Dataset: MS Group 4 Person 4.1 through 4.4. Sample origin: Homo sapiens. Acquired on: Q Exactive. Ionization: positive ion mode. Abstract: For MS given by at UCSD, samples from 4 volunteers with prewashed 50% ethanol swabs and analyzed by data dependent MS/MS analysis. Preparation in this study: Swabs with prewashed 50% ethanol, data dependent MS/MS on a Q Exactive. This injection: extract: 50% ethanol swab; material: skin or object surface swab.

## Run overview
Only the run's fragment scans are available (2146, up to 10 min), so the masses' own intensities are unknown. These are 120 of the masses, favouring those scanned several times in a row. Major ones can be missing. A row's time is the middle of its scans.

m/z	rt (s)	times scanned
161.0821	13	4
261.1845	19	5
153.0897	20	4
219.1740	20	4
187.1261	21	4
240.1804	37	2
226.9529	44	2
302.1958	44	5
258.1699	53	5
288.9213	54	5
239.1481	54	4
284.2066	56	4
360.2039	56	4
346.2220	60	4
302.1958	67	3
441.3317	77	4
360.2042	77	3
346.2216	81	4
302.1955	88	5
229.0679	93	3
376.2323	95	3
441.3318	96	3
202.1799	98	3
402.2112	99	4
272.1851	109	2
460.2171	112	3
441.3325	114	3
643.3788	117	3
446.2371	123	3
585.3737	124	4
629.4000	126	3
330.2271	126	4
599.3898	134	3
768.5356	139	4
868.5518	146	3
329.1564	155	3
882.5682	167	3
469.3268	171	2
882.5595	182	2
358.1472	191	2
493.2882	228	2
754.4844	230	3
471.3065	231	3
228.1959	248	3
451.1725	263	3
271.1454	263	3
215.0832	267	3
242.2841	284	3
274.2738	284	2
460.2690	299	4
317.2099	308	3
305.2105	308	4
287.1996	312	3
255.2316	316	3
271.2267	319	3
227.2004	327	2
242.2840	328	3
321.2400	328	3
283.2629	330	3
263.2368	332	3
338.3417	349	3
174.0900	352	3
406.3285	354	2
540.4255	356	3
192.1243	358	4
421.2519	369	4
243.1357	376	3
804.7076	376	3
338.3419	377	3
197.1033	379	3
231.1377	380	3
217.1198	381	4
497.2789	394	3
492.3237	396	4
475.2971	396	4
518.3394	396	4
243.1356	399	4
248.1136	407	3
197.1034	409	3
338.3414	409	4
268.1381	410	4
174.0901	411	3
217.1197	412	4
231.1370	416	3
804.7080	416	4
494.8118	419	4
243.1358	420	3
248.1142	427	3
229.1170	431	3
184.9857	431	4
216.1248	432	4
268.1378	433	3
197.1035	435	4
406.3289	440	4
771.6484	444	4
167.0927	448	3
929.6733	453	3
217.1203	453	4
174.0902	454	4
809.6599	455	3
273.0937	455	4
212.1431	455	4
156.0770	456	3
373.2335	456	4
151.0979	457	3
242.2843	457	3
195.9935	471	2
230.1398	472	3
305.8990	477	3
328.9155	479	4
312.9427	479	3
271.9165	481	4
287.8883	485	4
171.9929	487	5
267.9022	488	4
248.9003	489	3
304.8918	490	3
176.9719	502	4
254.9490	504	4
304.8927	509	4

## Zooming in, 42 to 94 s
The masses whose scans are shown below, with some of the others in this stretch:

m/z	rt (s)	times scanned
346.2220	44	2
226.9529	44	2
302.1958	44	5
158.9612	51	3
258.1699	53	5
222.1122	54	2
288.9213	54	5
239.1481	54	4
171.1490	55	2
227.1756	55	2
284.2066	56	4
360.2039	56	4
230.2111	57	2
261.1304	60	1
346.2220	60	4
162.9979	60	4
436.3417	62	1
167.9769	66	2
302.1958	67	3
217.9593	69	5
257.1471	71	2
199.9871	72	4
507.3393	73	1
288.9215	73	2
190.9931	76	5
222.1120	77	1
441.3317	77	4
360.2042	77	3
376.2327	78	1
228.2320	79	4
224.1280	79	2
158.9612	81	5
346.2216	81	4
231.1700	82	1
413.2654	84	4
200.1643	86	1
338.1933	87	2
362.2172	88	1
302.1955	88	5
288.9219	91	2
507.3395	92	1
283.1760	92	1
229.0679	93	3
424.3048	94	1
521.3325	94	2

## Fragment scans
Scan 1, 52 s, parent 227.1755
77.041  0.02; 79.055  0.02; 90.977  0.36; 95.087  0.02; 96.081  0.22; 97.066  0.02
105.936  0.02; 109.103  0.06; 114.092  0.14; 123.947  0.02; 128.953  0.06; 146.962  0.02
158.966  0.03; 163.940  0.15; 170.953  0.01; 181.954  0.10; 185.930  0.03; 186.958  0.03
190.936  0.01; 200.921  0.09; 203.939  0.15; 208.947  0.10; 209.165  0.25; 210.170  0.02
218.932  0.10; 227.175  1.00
Best ion formula, uncertain: C12H23N2O2+.

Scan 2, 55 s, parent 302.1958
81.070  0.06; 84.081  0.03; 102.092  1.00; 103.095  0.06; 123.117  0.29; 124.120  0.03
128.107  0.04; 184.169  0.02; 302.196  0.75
Tentatively CC1(C)CC(OC(=O)CCC(=O)O)CC(C)(C)N1CCO (C15H27NO5, [M+H]+). (p = 0.66).
Peak assignments:
- 302.196 C15H28NO5+ precursor
- 102.092 C5H12NO+
- 81.070 C6H9+
Ranked candidates for C15H27NO5 [M+H]+:
- CC1(C)CC(OC(=O)CCC(=O)O)CC(C)(C)N1CCO, p=66%
- CC1(C)CC(O)CC(C)(C)N1CCOC(=O)CCC(=O)O, p=5%
- CCON1C(C)(C)CC(OC(=O)CCC(=O)O)CC1(C)C, p=4%
- CC(O)N1C(C)(C)CC(OC(=O)CCC(=O)O)CC1(C)C, p=3%
- other, p=22%

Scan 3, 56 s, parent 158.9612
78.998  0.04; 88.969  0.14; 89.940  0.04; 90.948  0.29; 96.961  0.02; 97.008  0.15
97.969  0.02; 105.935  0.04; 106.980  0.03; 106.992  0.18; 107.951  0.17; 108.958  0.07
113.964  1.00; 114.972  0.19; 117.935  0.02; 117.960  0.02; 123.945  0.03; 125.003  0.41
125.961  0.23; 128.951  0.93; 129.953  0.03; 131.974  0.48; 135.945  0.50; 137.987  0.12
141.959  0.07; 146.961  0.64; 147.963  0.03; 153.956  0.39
Reads as inorganic or metal-containing ion. (p = 0.80)

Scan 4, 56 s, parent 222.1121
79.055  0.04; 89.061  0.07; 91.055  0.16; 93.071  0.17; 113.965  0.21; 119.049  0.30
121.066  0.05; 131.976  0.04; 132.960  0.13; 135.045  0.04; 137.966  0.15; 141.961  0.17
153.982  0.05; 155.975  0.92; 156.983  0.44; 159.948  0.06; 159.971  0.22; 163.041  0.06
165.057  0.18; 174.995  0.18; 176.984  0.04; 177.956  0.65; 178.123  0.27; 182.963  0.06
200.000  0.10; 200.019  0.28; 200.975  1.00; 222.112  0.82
Best ion formula, uncertain: C12H16NO3+. This spectrum alone may not be enough to confirm it. Much of the strong signal is not assigned to this ion.

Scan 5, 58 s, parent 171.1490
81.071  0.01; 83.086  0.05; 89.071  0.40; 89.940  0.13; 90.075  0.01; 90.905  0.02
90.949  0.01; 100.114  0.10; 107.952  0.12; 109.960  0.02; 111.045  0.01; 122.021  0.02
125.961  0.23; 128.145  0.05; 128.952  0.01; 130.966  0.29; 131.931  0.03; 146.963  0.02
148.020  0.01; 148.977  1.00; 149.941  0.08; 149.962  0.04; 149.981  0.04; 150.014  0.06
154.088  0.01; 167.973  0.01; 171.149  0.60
Best ion formula, uncertain: C9H19N2O+. This spectrum alone may not be enough to confirm it. Much of the strong signal is not assigned to this ion.

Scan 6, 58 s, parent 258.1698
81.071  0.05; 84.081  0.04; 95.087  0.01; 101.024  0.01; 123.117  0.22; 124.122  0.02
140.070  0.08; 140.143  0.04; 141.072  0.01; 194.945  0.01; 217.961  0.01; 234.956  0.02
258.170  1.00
The ion is C13H24NO4+. A better scan would help confirm this. (p = 0.95).
Peak assignments:
- 258.170 C13H24NO4+ precursor
- 140.143 C9H18N+
- 140.070 C7H10NO2+
- 84.081 C5H10N+
Ranked candidates for C13H23NO4 [M+H]+:
- COC(=O)C1CC(C)(C)N(OC(C)=O)C(C)(C)C1, p=11%
- CCC1CCC(O)(CNC(=O)C(C)C(=O)O)CC1, p=3%
- other, p=86%

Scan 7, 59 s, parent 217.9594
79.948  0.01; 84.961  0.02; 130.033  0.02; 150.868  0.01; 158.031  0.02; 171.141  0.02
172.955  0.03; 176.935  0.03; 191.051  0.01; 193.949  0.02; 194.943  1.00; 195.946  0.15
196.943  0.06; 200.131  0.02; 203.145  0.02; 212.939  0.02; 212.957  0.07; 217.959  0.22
Reads as inorganic or metal-containing ion. (p = 0.80)

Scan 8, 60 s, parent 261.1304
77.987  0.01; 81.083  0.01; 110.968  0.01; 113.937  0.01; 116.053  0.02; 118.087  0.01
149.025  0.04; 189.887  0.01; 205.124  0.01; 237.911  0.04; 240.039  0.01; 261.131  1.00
Best ion formula, uncertain: C10H22NaO6+. This ion alone may not settle the call.

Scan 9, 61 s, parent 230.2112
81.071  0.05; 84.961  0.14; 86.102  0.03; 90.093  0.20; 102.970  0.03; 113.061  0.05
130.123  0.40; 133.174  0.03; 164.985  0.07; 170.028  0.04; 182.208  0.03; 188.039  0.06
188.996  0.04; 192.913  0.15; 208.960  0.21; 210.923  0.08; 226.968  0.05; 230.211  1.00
C13H28NO2+; most likely C13H27NO2 as [M+H]+. No structure assigned.

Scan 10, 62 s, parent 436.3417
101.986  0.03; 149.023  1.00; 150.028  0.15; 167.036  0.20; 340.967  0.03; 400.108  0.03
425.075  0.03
C26H46NO4+; most likely C26H42O4 as [M+NH4]+. No structure assigned. (p = 0.87). Class: Benzene and substituted derivatives. A better scan would help confirm this.
Peak assignments:
- 149.023 C8H5O3+
Ranked candidates for C26H42O4 [M+NH4]+:
- Dinonyl phthalate, CCCCCCCCCOC(=O)c1ccccc1C(=O)OCCCCCCCCC, p=10%
- Octyl decyl phthalate, CCCCCCCCCCOC(=O)c1ccccc1C(=O)OCCCCCCCC, p=5%
- 1-O-heptyl 2-O-undecyl benzene-1,2-dicarboxylate, CCCCCCCCCCCOC(=O)c1ccccc1C(=O)OCCCCCCC, p=3%
- bis(2-ethylheptyl) benzene-1,2-dicarboxylate, CCCCCC(CC)COC(=O)c1ccccc1C(=O)OCC(CC)CCCCC, p=3%
- other, p=79%

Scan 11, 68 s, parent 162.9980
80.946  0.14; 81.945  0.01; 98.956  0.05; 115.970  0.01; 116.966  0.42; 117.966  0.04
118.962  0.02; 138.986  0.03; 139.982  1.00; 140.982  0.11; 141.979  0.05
Reads as inorganic or metal-containing ion. (p = 0.80)

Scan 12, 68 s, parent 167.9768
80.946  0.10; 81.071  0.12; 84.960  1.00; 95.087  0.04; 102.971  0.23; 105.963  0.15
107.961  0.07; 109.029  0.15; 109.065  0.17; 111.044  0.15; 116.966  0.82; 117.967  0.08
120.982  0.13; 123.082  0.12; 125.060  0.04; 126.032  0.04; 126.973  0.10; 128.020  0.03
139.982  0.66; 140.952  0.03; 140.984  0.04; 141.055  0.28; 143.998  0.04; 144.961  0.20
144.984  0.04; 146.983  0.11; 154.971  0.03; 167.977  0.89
Reads as inorganic or metal-containing ion. (p = 0.80)

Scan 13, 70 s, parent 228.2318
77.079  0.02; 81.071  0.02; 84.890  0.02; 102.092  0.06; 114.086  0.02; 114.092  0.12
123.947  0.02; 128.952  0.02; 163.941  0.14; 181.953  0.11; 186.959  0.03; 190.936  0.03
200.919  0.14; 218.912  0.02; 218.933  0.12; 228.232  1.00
Reads as inorganic or metal-containing ion. (p = 0.80)

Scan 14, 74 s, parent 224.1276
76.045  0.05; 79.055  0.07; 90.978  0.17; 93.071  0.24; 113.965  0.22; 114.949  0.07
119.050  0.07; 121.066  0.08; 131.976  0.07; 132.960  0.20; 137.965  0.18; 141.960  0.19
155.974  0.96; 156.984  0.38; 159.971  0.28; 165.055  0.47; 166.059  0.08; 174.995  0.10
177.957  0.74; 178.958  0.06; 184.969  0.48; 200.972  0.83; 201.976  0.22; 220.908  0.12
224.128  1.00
Best ion formula, uncertain: C12H18NO3+. This spectrum alone may not be enough to confirm it. Much of the strong signal is not assigned to this ion.

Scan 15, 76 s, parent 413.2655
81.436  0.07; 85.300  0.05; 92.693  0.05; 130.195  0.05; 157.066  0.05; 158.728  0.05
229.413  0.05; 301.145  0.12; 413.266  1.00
The ion is C24H38NaO4+. A better scan would help confirm this.

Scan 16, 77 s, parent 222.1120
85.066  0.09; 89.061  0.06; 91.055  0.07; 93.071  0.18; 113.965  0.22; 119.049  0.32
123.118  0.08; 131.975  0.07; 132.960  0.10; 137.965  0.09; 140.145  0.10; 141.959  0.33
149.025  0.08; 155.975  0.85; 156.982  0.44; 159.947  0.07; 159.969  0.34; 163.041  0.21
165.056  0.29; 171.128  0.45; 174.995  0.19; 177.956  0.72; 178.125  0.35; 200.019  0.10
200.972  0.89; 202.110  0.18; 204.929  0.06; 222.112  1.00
The ion is C12H16NO3+. A better scan would help confirm this. Much of the strong signal is not assigned to this ion.

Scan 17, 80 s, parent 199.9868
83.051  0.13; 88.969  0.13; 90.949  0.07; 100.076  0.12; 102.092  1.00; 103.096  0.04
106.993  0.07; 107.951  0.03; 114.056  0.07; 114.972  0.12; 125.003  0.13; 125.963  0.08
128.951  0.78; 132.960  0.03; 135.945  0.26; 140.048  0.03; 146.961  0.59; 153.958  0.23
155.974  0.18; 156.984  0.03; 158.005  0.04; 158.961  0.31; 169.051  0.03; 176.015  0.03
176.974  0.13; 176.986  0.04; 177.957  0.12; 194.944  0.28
Reads as inorganic or metal-containing ion. (p = 0.80)

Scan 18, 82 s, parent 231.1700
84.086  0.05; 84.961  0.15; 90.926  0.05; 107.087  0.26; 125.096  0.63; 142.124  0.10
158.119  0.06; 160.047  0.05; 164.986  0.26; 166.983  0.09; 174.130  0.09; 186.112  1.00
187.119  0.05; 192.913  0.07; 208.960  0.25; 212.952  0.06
Best ion formula, uncertain: C11H23N2O3+. (p = 0.83).
Peak assignments:
- 186.112 C9H16NO3+ (loss of C2H7N)
- 158.119 C8H16NO2+ (loss of C3H7NO)
- 142.124 C8H16NO+ (loss of C3H7NO2)
- 125.096 C8H13O+

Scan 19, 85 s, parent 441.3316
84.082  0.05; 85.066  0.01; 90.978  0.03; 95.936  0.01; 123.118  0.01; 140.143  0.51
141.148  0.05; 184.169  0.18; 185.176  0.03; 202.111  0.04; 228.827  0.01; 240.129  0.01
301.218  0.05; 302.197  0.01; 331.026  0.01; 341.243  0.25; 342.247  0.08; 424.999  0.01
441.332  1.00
C24H45N2O5+; most likely C24H44N2O5 as [M+H]+. No structure assigned. (p = 0.91). Class: Piperidines. A better scan would help confirm this.
Peak assignments:
- 441.332 C24H45N2O5+ precursor
- 341.243 C18H33N2O4+
- 184.169 C11H22NO+
- 140.143 C9H18N+
Ranked candidates for C24H44N2O5 [M+H]+:
- CC1(C)CC(OC(=O)CCC(=O)OC2CC(C)(C)N(CCO)C(C)(C)C2)CC(C)(C)N1 (in silico), p=11%
- other, p=89%

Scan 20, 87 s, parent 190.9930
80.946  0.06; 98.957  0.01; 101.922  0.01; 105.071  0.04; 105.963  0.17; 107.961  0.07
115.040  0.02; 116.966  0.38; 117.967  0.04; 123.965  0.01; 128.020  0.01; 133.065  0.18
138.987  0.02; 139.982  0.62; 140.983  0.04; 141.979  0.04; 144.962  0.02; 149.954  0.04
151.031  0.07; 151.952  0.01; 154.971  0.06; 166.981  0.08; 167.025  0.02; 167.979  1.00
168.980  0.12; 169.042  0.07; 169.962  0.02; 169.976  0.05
Reads as inorganic or metal-containing ion. (p = 0.80)

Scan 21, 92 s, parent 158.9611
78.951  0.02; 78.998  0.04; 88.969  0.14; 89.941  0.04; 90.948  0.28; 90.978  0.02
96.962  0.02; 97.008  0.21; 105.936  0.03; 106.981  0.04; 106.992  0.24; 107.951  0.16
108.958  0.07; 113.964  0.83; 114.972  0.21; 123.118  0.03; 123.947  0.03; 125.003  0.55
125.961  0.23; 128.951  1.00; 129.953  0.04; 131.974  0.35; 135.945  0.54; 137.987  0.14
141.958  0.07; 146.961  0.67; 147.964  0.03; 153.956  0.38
Reads as inorganic or metal-containing ion. (p = 0.80)

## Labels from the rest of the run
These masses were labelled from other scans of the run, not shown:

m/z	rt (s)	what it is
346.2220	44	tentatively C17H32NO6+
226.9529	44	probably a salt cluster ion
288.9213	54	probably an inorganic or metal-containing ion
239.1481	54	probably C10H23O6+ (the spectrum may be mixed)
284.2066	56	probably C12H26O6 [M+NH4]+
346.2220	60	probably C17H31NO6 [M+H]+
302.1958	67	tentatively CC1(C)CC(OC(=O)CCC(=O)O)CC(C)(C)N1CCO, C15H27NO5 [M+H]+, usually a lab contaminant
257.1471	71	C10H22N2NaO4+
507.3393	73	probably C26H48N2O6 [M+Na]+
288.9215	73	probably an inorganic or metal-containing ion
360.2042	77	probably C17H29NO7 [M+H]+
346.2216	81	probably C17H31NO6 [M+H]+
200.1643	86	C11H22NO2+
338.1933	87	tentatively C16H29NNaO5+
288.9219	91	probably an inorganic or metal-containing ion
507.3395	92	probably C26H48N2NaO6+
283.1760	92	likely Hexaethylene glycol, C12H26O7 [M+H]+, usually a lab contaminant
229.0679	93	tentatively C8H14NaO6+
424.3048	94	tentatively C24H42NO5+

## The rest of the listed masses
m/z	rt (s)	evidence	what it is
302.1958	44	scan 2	tentatively CC1(C)CC(OC(=O)CCC(=O)O)CC(C)(C)N1CCO, C15H27NO5 [M+H]+, usually a lab contaminant
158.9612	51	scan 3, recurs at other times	probably an inorganic or metal-containing ion (perhaps background, or a peak's tail)
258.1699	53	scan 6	probably C13H24NO4+
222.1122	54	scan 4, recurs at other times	tentatively C12H16NO3+ (the spectrum may be mixed) (perhaps background, or a peak's tail)
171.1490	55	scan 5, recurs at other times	tentatively C9H19N2O+ (the spectrum may be mixed) (perhaps background, or a peak's tail)
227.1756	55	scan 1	tentatively C12H23N2O2+
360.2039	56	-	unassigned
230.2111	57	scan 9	probably C13H27NO2 [M+H]+
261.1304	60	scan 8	tentatively C10H22NaO6+
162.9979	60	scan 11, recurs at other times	probably an inorganic or metal-containing ion (perhaps background, or a peak's tail)
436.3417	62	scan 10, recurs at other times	probably C26H42O4 [M+NH4]+ (perhaps background, or a peak's tail)
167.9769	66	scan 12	probably an inorganic or metal-containing ion
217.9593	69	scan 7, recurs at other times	probably an inorganic or metal-containing ion (perhaps background, or a peak's tail)
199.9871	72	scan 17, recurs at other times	probably an inorganic or metal-containing ion (perhaps background, or a peak's tail)
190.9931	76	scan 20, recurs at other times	probably an inorganic or metal-containing ion (perhaps background, or a peak's tail)
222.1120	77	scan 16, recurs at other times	probably C12H16NO3+ (the spectrum may be mixed) (perhaps background, or a peak's tail)
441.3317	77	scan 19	probably C24H44N2O5 [M+H]+
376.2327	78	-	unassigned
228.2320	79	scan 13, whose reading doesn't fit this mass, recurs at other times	unassigned (perhaps background, or a peak's tail)
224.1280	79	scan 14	tentatively C12H18NO3+ (the spectrum may be mixed)
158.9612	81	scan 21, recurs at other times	probably an inorganic or metal-containing ion (perhaps background, or a peak's tail)
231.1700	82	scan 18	tentatively C11H23N2O3+
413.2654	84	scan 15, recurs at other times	probably C24H38NaO4+ (perhaps background, or a peak's tail)
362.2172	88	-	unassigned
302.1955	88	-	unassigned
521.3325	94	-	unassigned